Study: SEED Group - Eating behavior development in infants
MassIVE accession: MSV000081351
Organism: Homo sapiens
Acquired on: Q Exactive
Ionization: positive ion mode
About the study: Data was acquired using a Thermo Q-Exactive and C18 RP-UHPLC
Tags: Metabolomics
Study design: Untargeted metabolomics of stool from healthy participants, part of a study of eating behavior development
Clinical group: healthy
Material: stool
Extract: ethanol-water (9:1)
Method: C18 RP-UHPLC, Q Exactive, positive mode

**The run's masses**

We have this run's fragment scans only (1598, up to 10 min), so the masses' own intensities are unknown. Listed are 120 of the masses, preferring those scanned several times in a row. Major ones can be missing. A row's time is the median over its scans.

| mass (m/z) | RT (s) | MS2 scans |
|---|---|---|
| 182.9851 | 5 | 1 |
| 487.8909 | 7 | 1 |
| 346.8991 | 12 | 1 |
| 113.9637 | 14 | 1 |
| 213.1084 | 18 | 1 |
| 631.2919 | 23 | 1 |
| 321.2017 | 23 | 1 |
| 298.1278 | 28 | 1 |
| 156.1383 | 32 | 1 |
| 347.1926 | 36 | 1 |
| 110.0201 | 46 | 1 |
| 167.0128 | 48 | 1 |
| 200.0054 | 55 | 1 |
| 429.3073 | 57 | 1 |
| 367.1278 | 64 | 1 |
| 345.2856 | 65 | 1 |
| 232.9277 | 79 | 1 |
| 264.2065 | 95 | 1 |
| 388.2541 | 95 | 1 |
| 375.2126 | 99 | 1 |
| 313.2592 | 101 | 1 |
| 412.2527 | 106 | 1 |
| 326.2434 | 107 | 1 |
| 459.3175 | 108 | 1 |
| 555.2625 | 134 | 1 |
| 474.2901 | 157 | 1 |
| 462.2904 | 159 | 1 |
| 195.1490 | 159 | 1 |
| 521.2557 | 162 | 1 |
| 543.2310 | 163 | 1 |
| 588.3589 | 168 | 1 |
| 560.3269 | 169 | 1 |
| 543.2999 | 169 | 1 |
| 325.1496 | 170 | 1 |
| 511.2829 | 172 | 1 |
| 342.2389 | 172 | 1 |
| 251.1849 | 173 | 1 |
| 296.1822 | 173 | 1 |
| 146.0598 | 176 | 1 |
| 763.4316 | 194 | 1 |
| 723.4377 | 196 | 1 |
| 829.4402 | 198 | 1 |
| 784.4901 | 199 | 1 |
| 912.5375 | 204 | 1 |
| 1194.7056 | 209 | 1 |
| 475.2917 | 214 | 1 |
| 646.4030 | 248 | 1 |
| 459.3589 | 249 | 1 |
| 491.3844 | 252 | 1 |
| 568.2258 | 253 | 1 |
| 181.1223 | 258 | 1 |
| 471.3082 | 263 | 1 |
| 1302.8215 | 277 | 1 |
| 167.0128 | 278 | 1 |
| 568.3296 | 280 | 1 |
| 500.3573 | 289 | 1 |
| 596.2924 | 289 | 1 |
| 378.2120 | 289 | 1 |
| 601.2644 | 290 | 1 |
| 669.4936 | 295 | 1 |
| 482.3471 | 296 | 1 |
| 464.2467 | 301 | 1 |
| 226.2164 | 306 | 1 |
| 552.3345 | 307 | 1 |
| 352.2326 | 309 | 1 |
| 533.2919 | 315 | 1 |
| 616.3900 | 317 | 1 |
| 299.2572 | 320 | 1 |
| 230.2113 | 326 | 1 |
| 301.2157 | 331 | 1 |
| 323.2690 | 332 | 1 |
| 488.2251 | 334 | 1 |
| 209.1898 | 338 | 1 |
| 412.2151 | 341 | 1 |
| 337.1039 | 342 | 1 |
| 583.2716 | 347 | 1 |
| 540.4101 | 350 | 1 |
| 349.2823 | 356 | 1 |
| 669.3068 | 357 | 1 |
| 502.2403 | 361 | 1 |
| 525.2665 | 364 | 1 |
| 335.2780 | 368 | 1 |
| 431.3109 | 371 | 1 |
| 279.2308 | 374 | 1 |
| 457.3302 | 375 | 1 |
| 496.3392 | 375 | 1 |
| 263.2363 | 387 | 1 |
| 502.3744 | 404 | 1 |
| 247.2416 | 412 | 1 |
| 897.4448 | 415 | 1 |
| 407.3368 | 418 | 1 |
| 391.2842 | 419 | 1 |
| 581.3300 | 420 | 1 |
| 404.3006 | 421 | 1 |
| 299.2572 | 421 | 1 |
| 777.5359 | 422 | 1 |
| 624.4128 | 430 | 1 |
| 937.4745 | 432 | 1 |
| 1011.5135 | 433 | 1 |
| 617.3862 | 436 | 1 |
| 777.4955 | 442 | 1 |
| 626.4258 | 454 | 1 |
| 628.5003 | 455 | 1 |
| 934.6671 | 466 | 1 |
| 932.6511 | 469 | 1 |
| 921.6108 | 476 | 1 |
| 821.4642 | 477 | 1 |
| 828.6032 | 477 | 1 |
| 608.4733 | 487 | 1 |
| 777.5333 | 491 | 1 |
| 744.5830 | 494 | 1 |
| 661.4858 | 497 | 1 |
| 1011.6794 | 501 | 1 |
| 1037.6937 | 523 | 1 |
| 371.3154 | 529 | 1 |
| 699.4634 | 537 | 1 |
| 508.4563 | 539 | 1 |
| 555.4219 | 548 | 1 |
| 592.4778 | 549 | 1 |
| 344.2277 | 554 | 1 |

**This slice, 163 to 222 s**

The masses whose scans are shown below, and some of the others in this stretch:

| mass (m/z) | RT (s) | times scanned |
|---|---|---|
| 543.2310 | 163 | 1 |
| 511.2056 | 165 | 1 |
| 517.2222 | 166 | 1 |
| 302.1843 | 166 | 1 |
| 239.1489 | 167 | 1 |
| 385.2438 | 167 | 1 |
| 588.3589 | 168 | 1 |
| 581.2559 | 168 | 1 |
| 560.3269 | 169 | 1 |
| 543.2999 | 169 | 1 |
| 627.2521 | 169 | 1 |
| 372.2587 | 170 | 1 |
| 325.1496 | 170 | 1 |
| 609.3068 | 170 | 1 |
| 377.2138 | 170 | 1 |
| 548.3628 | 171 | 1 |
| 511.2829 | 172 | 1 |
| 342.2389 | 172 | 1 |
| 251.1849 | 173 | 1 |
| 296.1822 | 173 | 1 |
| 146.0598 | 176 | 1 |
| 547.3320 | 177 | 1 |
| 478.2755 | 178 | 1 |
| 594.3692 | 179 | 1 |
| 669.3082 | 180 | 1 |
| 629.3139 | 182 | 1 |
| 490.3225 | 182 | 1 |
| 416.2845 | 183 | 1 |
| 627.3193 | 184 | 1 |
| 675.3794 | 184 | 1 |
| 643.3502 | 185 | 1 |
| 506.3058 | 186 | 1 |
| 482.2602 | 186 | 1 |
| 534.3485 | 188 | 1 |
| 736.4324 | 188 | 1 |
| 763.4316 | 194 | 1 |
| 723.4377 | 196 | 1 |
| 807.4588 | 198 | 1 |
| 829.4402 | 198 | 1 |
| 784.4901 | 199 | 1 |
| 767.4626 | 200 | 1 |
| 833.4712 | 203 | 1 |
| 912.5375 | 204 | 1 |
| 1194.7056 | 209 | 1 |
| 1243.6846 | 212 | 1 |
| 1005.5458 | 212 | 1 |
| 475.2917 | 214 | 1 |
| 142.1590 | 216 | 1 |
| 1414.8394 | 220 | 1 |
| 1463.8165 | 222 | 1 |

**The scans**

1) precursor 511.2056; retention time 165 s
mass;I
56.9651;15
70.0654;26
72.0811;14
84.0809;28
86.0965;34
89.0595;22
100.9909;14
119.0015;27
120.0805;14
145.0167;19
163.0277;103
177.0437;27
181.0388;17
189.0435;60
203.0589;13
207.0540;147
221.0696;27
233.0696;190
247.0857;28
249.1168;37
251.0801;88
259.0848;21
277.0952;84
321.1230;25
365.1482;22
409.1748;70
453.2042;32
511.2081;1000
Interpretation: Precursor loses C6H10O4 to 365.1482. By mass alone: 120.0805 C8H10N+, 89.0595 C4H9O2+, 86.0965 C5H12N+, 84.0809 C5H10N+, 72.0811 C4H10N+, 70.0654 C4H8N+. Possible markers: 86.0965 (leucine or isoleucine immonium). Formula: undetermined. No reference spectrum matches.

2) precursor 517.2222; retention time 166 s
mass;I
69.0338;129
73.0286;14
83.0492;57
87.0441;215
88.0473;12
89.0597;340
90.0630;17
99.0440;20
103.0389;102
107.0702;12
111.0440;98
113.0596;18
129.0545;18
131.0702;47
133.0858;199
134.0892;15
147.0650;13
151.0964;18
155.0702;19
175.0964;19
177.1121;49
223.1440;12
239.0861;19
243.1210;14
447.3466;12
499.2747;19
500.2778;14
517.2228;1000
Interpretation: By mass alone: 155.0702 C8H11O3+, 131.0702 C6H11O3+, 129.0545 C6H9O3+, 113.0596 C6H9O2+, 111.0440 C6H7O2+, 103.0389 C4H7O3+, 99.0440 C5H7O2+, 89.0597 C4H9O2+, 87.0441 C4H7O2+, 83.0492 C5H7O+, 69.0338 C4H5O+. Possible markers: 89.0597 (polyethylene glycol unit). Candidate ion formulas, none certain: C31H33O7+, score 0.48. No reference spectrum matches.

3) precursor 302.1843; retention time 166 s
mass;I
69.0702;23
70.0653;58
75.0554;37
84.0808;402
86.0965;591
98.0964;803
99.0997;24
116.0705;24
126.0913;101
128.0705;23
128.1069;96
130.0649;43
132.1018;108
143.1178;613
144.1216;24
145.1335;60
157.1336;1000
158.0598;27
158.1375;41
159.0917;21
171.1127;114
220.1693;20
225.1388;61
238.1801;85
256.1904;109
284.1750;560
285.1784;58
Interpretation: Precursor loses H2O to 284.1750. By mass alone: 157.1336 C8H17N2O+, 145.1335 C7H17N2O+, 143.1178 C7H15N2O+, 132.1018 C6H14NO2+, 126.0913 C7H12NO+, 98.0964 C6H12N+, 86.0965 C5H12N+, 84.0808 C5H10N+, 70.0653 C4H8N+. Possible markers: 86.0965 (leucine or isoleucine immonium), 84.0808 (lysine or pipecolate immonium). Formula: undetermined. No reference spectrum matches.

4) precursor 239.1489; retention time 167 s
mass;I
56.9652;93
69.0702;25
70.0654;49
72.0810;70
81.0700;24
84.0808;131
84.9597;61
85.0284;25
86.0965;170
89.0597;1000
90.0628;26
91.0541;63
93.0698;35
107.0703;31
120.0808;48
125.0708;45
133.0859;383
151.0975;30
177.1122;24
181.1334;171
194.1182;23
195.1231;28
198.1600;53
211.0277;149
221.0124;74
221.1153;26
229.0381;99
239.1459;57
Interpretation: By mass alone: 89.0597 C4H9O2+, 86.0965 C5H12N+, 84.0808 C5H10N+, 72.0810 C4H10N+. Possible markers: 89.0597 (polyethylene glycol unit), 86.0965 (leucine or isoleucine immonium). Formula: undetermined. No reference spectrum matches.

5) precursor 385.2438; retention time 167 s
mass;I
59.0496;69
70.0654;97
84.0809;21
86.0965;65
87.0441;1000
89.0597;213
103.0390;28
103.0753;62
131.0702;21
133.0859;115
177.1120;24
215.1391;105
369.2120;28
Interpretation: Best ion formula, uncertain: C17H37O9+. This ion alone may not settle the call. Estimated probability 0.87.
Fragment ions: 59.0496 = C3H7O+; 87.0441 = C4H7O2+; 89.0597 = C4H9O2+; 103.0753 = C5H11O2+

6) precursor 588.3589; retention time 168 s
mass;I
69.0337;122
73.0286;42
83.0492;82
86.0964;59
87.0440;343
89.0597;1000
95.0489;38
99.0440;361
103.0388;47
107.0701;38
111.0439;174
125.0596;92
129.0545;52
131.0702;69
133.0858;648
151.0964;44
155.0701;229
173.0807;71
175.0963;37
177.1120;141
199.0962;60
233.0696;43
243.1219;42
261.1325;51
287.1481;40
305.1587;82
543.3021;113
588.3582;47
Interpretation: C26H54NO13+; most likely C26H50O13 as [M+NH4]+. No structure assigned. Estimated probability 0.86.
Fragment ions: 69.0337 = C4H5O+; 73.0286 = C3H5O2+; 83.0492 = C5H7O+; 87.0440 = C4H7O2+; 89.0597 = C4H9O2+; 99.0440 = C5H7O2+; 103.0388 = C4H7O3+; 111.0439 = C6H7O2+; 125.0596 = C7H9O2+; 129.0545 = C6H9O3+; 131.0702 = C6H11O3+; 151.0964 = C6H15O4+; 155.0701 = C8H11O3+; 173.0807 = C8H13O4+; 177.1120 = C8H17O4+; 199.0962 = C10H15O4+; 243.1219 = C12H19O5+; 261.1325 = C12H21O6+; 305.1587 = C14H25O7+; 543.3021 = C24H47O13+ (loss of C2H7N); 588.3582 = C26H54NO13+ (precursor)

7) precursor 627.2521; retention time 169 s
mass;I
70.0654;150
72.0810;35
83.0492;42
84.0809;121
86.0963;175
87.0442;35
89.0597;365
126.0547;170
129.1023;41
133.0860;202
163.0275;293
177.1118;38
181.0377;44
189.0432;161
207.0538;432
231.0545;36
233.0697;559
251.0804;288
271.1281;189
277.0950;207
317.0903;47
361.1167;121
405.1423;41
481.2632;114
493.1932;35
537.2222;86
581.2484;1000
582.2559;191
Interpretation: Precursor loses CH2O2 to 581.2484. By mass alone: 89.0597 C4H9O2+, 86.0963 C5H12N+, 84.0809 C5H10N+, 70.0654 C4H8N+. Possible markers: 89.0597 (polyethylene glycol unit), 86.0963 (leucine or isoleucine immonium). Candidate ion formulas, none certain: C25H44N2O14P+, score 0.11. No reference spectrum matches.

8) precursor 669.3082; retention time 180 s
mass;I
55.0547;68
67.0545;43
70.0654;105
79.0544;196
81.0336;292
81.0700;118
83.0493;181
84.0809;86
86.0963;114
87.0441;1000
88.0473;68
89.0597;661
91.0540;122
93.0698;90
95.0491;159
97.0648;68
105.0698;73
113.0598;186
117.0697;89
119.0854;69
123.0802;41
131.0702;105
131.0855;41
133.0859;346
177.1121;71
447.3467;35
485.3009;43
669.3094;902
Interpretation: By mass alone: 131.0702 C6H11O3+, 119.0854 C9H11+, 117.0697 C9H9+, 113.0598 C6H9O2+, 105.0698 C8H9+, 97.0648 C6H9O+, 95.0491 C6H7O+, 93.0698 C7H9+, 91.0540 C7H7+, 89.0597 C4H9O2+, 87.0441 C4H7O2+, 86.0963 C5H12N+, 84.0809 C5H10N+, 83.0493 C5H7O+, 81.0700 C6H9+, 81.0336 C5H5O+, 79.0544 C6H7+, 70.0654 C4H8N+, 55.0547 C4H7+. Possible markers: 89.0597 (polyethylene glycol unit). Candidate ion formulas, none certain: C28H49N2O16+, score 0.22. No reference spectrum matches.

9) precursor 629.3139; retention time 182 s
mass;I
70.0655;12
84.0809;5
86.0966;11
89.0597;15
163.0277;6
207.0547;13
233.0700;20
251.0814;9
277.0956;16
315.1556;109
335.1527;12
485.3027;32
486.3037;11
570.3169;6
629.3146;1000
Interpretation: By mass alone: 89.0597 C4H9O2+, 86.0966 C5H12N+, 70.0655 C4H8N+. Formula: undetermined. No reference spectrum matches.

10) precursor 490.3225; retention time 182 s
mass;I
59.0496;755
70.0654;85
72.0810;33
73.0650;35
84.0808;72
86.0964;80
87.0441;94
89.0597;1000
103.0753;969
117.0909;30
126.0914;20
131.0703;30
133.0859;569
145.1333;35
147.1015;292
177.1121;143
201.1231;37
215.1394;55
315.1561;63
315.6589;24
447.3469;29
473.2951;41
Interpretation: Likely COCCOCCOCCOCCOCCOCCOCCOCCOCCOCCO (C21H44O11, [M+NH4]+). Estimated probability 0.72.
Possible structures for C21H44O11 [M+NH4]+ (probability): COCCOCCOCCOCCOCCOCCOCCOCCOCCOCCO, p=0.72; other, p=0.28
Fragment ions: 59.0496 = C3H7O+; 87.0441 = C4H7O2+; 89.0597 = C4H9O2+; 103.0753 = C5H11O2+ (piece *CCOCCOC); 147.1015 = C7H15O3+ (piece *CCOCCOCCOC); 177.1121 = C8H17O4+; 473.2951 = C21H45O11+ (loss of NH3)

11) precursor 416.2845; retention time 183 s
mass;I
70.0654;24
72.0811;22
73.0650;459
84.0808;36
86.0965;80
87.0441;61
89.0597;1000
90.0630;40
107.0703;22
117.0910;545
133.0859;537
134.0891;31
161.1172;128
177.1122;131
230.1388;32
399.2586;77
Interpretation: Likely 3,6,9,12,15,18,21,24-octaoxahexacosan-1-ol, CCOCCOCCOCCOCCOCCOCCOCCOCCO (C18H38O9, [M+NH4]+). Estimated probability 0.74. Likely class: Organooxygen compounds.
Possible structures for C18H38O9 [M+NH4]+ (probability): 3,6,9,12,15,18,21,24-octaoxahexacosan-1-ol, CCOCCOCCOCCOCCOCCOCCOCCOCCO, p=0.74; other, p=0.26
Fragment ions: 73.0650 = C4H9O+ (piece *CCOCC); 87.0441 = C4H7O2+; 89.0597 = C4H9O2+; 117.0910 = C6H13O2+ (piece *CCOCCOCC); 161.1172 = C8H17O3+ (piece *CCOCCOCCOCC); 177.1122 = C8H17O4+; 399.2586 = C18H39O9+ (loss of NH3)

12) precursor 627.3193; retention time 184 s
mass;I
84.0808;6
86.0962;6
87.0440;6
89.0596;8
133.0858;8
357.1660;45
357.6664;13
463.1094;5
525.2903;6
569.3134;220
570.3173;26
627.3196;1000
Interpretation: Best ion formula, uncertain: C26H52NaO15+. A better scan would help confirm this. Estimated probability 0.70.
Fragment ions: 569.3134 = C24H50NaO13+ (loss of C2H2O2); 627.3196 = C26H52NaO15+ (precursor)

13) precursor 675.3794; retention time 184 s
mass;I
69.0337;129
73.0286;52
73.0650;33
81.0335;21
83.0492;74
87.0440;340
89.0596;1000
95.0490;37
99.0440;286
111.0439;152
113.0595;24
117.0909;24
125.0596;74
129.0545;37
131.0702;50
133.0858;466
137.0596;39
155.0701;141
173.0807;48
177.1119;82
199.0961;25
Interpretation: Best ion formula, uncertain: C30H59O16+. Estimated probability 0.72.
Fragment ions: 69.0337 = C4H5O+; 73.0286 = C3H5O2+; 83.0492 = C5H7O+; 87.0440 = C4H7O2+; 89.0596 = C4H9O2+; 99.0440 = C5H7O2+; 111.0439 = C6H7O2+; 125.0596 = C7H9O2+; 131.0702 = C6H11O3+; 155.0701 = C8H11O3+; 173.0807 = C8H13O4+; 177.1119 = C8H17O4+

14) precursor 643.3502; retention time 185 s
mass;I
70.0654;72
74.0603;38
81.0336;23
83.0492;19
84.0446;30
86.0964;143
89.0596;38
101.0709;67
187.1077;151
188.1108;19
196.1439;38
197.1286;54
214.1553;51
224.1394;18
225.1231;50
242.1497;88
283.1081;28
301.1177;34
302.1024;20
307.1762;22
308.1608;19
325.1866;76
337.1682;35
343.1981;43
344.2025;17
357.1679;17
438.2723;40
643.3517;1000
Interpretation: By mass alone: 101.0709 C4H9N2O+, 89.0596 C4H9O2+, 86.0964 C5H12N+, 84.0446 C4H6NO+, 83.0492 C5H7O+, 81.0336 C5H5O+, 74.0603 C3H8NO+, 70.0654 C4H8N+. Possible markers: 89.0596 (polyethylene glycol unit), 86.0964 (leucine or isoleucine immonium), 84.0446 (glutamate or glutamine fragment). Formula: undetermined. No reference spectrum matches.

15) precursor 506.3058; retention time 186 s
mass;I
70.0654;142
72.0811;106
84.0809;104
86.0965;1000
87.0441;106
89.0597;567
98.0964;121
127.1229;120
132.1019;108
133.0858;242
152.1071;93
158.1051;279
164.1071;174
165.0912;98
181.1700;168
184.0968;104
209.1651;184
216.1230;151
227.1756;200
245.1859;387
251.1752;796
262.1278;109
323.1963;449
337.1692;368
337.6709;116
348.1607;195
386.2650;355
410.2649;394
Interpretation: By mass alone: 164.1071 C10H14NO+, 152.1071 C9H14NO+, 132.1019 C6H14NO2+, 127.1229 C7H15N2+, 98.0964 C6H12N+, 89.0597 C4H9O2+, 87.0441 C4H7O2+, 86.0965 C5H12N+, 84.0809 C5H10N+, 72.0811 C4H10N+, 70.0654 C4H8N+. Possible markers: 89.0597 (polyethylene glycol unit), 86.0965 (leucine or isoleucine immonium). Formula: undetermined. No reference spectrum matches.

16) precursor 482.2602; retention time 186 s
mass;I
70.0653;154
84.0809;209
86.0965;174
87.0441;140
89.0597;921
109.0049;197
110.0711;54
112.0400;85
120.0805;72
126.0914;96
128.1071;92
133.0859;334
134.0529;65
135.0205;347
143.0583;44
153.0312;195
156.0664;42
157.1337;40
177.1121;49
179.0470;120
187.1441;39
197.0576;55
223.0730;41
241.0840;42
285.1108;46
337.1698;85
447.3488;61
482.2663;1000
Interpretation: By mass alone: 128.1071 C7H14NO+, 126.0914 C7H12NO+, 120.0805 C8H10N+, 112.0400 C5H6NO2+, 110.0711 C5H8N3+, 89.0597 C4H9O2+, 87.0441 C4H7O2+, 86.0965 C5H12N+, 84.0809 C5H10N+, 70.0653 C4H8N+. Possible markers: 89.0597 (polyethylene glycol unit), 86.0965 (leucine or isoleucine immonium), 84.0809 (lysine or pipecolate immonium). Formula: undetermined. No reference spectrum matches.

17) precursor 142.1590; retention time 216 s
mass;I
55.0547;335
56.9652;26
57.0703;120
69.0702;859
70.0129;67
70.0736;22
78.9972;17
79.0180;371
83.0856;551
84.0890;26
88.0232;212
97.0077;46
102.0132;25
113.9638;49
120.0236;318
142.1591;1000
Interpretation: Composition C9H20N+; not identified further. Estimated probability 0.97.
Fragment ions: 55.0547 = C4H7+ (loss of C5H13N); 57.0703 = C4H9+ (loss of C5H11N); 69.0702 = C5H9+ (loss of C4H11N); 83.0856 = C6H11+ (loss of C3H9N); 142.1591 = C9H20N+ (precursor)

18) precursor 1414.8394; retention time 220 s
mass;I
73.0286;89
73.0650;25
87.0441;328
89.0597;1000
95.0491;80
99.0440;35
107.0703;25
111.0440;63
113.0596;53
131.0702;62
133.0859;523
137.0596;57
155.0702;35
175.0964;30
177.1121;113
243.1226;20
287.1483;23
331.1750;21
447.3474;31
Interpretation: By mass alone: 131.0702 C6H11O3+, 113.0596 C6H9O2+, 111.0440 C6H7O2+, 95.0491 C6H7O+, 89.0597 C4H9O2+, 87.0441 C4H7O2+, 73.0286 C3H5O2+. Possible markers: 89.0597 (polyethylene glycol unit). Formula: undetermined. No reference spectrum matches.

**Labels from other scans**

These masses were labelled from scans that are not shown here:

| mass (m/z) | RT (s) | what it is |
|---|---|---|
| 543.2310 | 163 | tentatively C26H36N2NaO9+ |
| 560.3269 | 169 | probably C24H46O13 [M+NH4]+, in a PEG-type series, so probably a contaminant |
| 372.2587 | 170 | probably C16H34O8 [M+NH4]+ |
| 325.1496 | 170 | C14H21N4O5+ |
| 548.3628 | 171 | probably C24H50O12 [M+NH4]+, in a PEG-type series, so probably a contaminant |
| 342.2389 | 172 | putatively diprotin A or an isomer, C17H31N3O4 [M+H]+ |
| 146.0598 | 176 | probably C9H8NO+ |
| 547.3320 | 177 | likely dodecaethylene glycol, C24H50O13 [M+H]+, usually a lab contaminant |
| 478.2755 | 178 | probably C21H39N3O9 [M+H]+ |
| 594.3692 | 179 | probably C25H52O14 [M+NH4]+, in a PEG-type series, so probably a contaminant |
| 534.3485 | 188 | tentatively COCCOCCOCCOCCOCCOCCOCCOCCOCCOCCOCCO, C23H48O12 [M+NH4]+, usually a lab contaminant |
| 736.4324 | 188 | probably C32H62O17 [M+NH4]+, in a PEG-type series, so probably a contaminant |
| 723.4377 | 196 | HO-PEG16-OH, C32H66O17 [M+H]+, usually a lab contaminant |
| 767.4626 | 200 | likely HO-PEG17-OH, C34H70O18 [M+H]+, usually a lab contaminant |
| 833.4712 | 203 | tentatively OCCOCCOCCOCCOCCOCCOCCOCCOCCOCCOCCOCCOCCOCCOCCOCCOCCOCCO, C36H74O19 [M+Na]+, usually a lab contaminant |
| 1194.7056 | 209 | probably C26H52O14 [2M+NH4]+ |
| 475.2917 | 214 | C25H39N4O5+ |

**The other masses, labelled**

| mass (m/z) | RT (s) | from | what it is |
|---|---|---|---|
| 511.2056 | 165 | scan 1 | unassigned |
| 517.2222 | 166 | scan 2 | unassigned |
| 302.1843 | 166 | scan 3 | unassigned |
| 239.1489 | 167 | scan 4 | unassigned |
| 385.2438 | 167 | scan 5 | tentatively C17H37O9+ |
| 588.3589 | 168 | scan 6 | probably C26H50O13 [M+NH4]+ |
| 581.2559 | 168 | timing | probably [M+K]+ of the molecule that gives 560.3269 (C24H46O13), in a PEG-type series, so probably a contaminant |
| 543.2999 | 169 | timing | probably [M+H]+ of the molecule that gives 560.3269 (C24H46O13), in a PEG-type series, so probably a contaminant |
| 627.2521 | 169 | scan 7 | unassigned |
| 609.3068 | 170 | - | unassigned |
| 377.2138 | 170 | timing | probably [M+Na]+ of the molecule that gives 372.2587 (C16H34O8) |
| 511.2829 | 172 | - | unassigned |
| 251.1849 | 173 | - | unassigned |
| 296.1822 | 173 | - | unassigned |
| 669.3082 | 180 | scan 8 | unassigned |
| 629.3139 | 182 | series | probably an ethoxylated polymer, one of a series with steps of C2H4O |
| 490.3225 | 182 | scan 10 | likely COCCOCCOCCOCCOCCOCCOCCOCCOCCOCCO, C21H44O11 [M+NH4]+, usually a lab contaminant |
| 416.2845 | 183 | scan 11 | likely 3,6,9,12,15,18,21,24-octaoxahexacosan-1-ol, C18H38O9 [M+NH4]+, usually a lab contaminant |
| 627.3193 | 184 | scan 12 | tentatively C26H52NaO15+ |
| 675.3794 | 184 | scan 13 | tentatively C30H59O16+, in a PEG-type series, so probably a contaminant |
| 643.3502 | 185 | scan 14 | unassigned |
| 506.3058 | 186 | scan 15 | unassigned |
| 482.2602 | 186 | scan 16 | unassigned |
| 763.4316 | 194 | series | probably an ethoxylated polymer, one of a series with steps of C2H4O |
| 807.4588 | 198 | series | probably an ethoxylated polymer, one of a series with steps of C2H4O |
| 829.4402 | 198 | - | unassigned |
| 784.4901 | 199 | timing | probably [M+NH4]+ of the molecule that gives 767.4626 (likely HO-PEG17-OH), usually a lab contaminant |
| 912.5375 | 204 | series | probably an ethoxylated polymer, one of a series with steps of C2H4O |
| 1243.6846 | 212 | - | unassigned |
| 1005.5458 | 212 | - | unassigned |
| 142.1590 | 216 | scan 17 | C9H20N+ |
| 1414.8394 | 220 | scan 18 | unassigned |
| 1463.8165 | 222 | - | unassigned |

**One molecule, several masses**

- At 169 s, 3 masses probably come from one molecule, C24H46O13, in a PEG-type series, so probably a contaminant: 560.3269 [M+NH4]+, 543.2999 [M+H]+ and 581.2559 [M+K]+.
- At 170 s, 2 masses probably come from one molecule, C16H34O8: 372.2587 [M+NH4]+ and 377.2138 [M+Na]+.
- At 200 s, 2 masses probably come from one molecule, likely HO-PEG17-OH (C34H70O18), usually a lab contaminant: 767.4626 [M+H]+ and 784.4901 [M+NH4]+.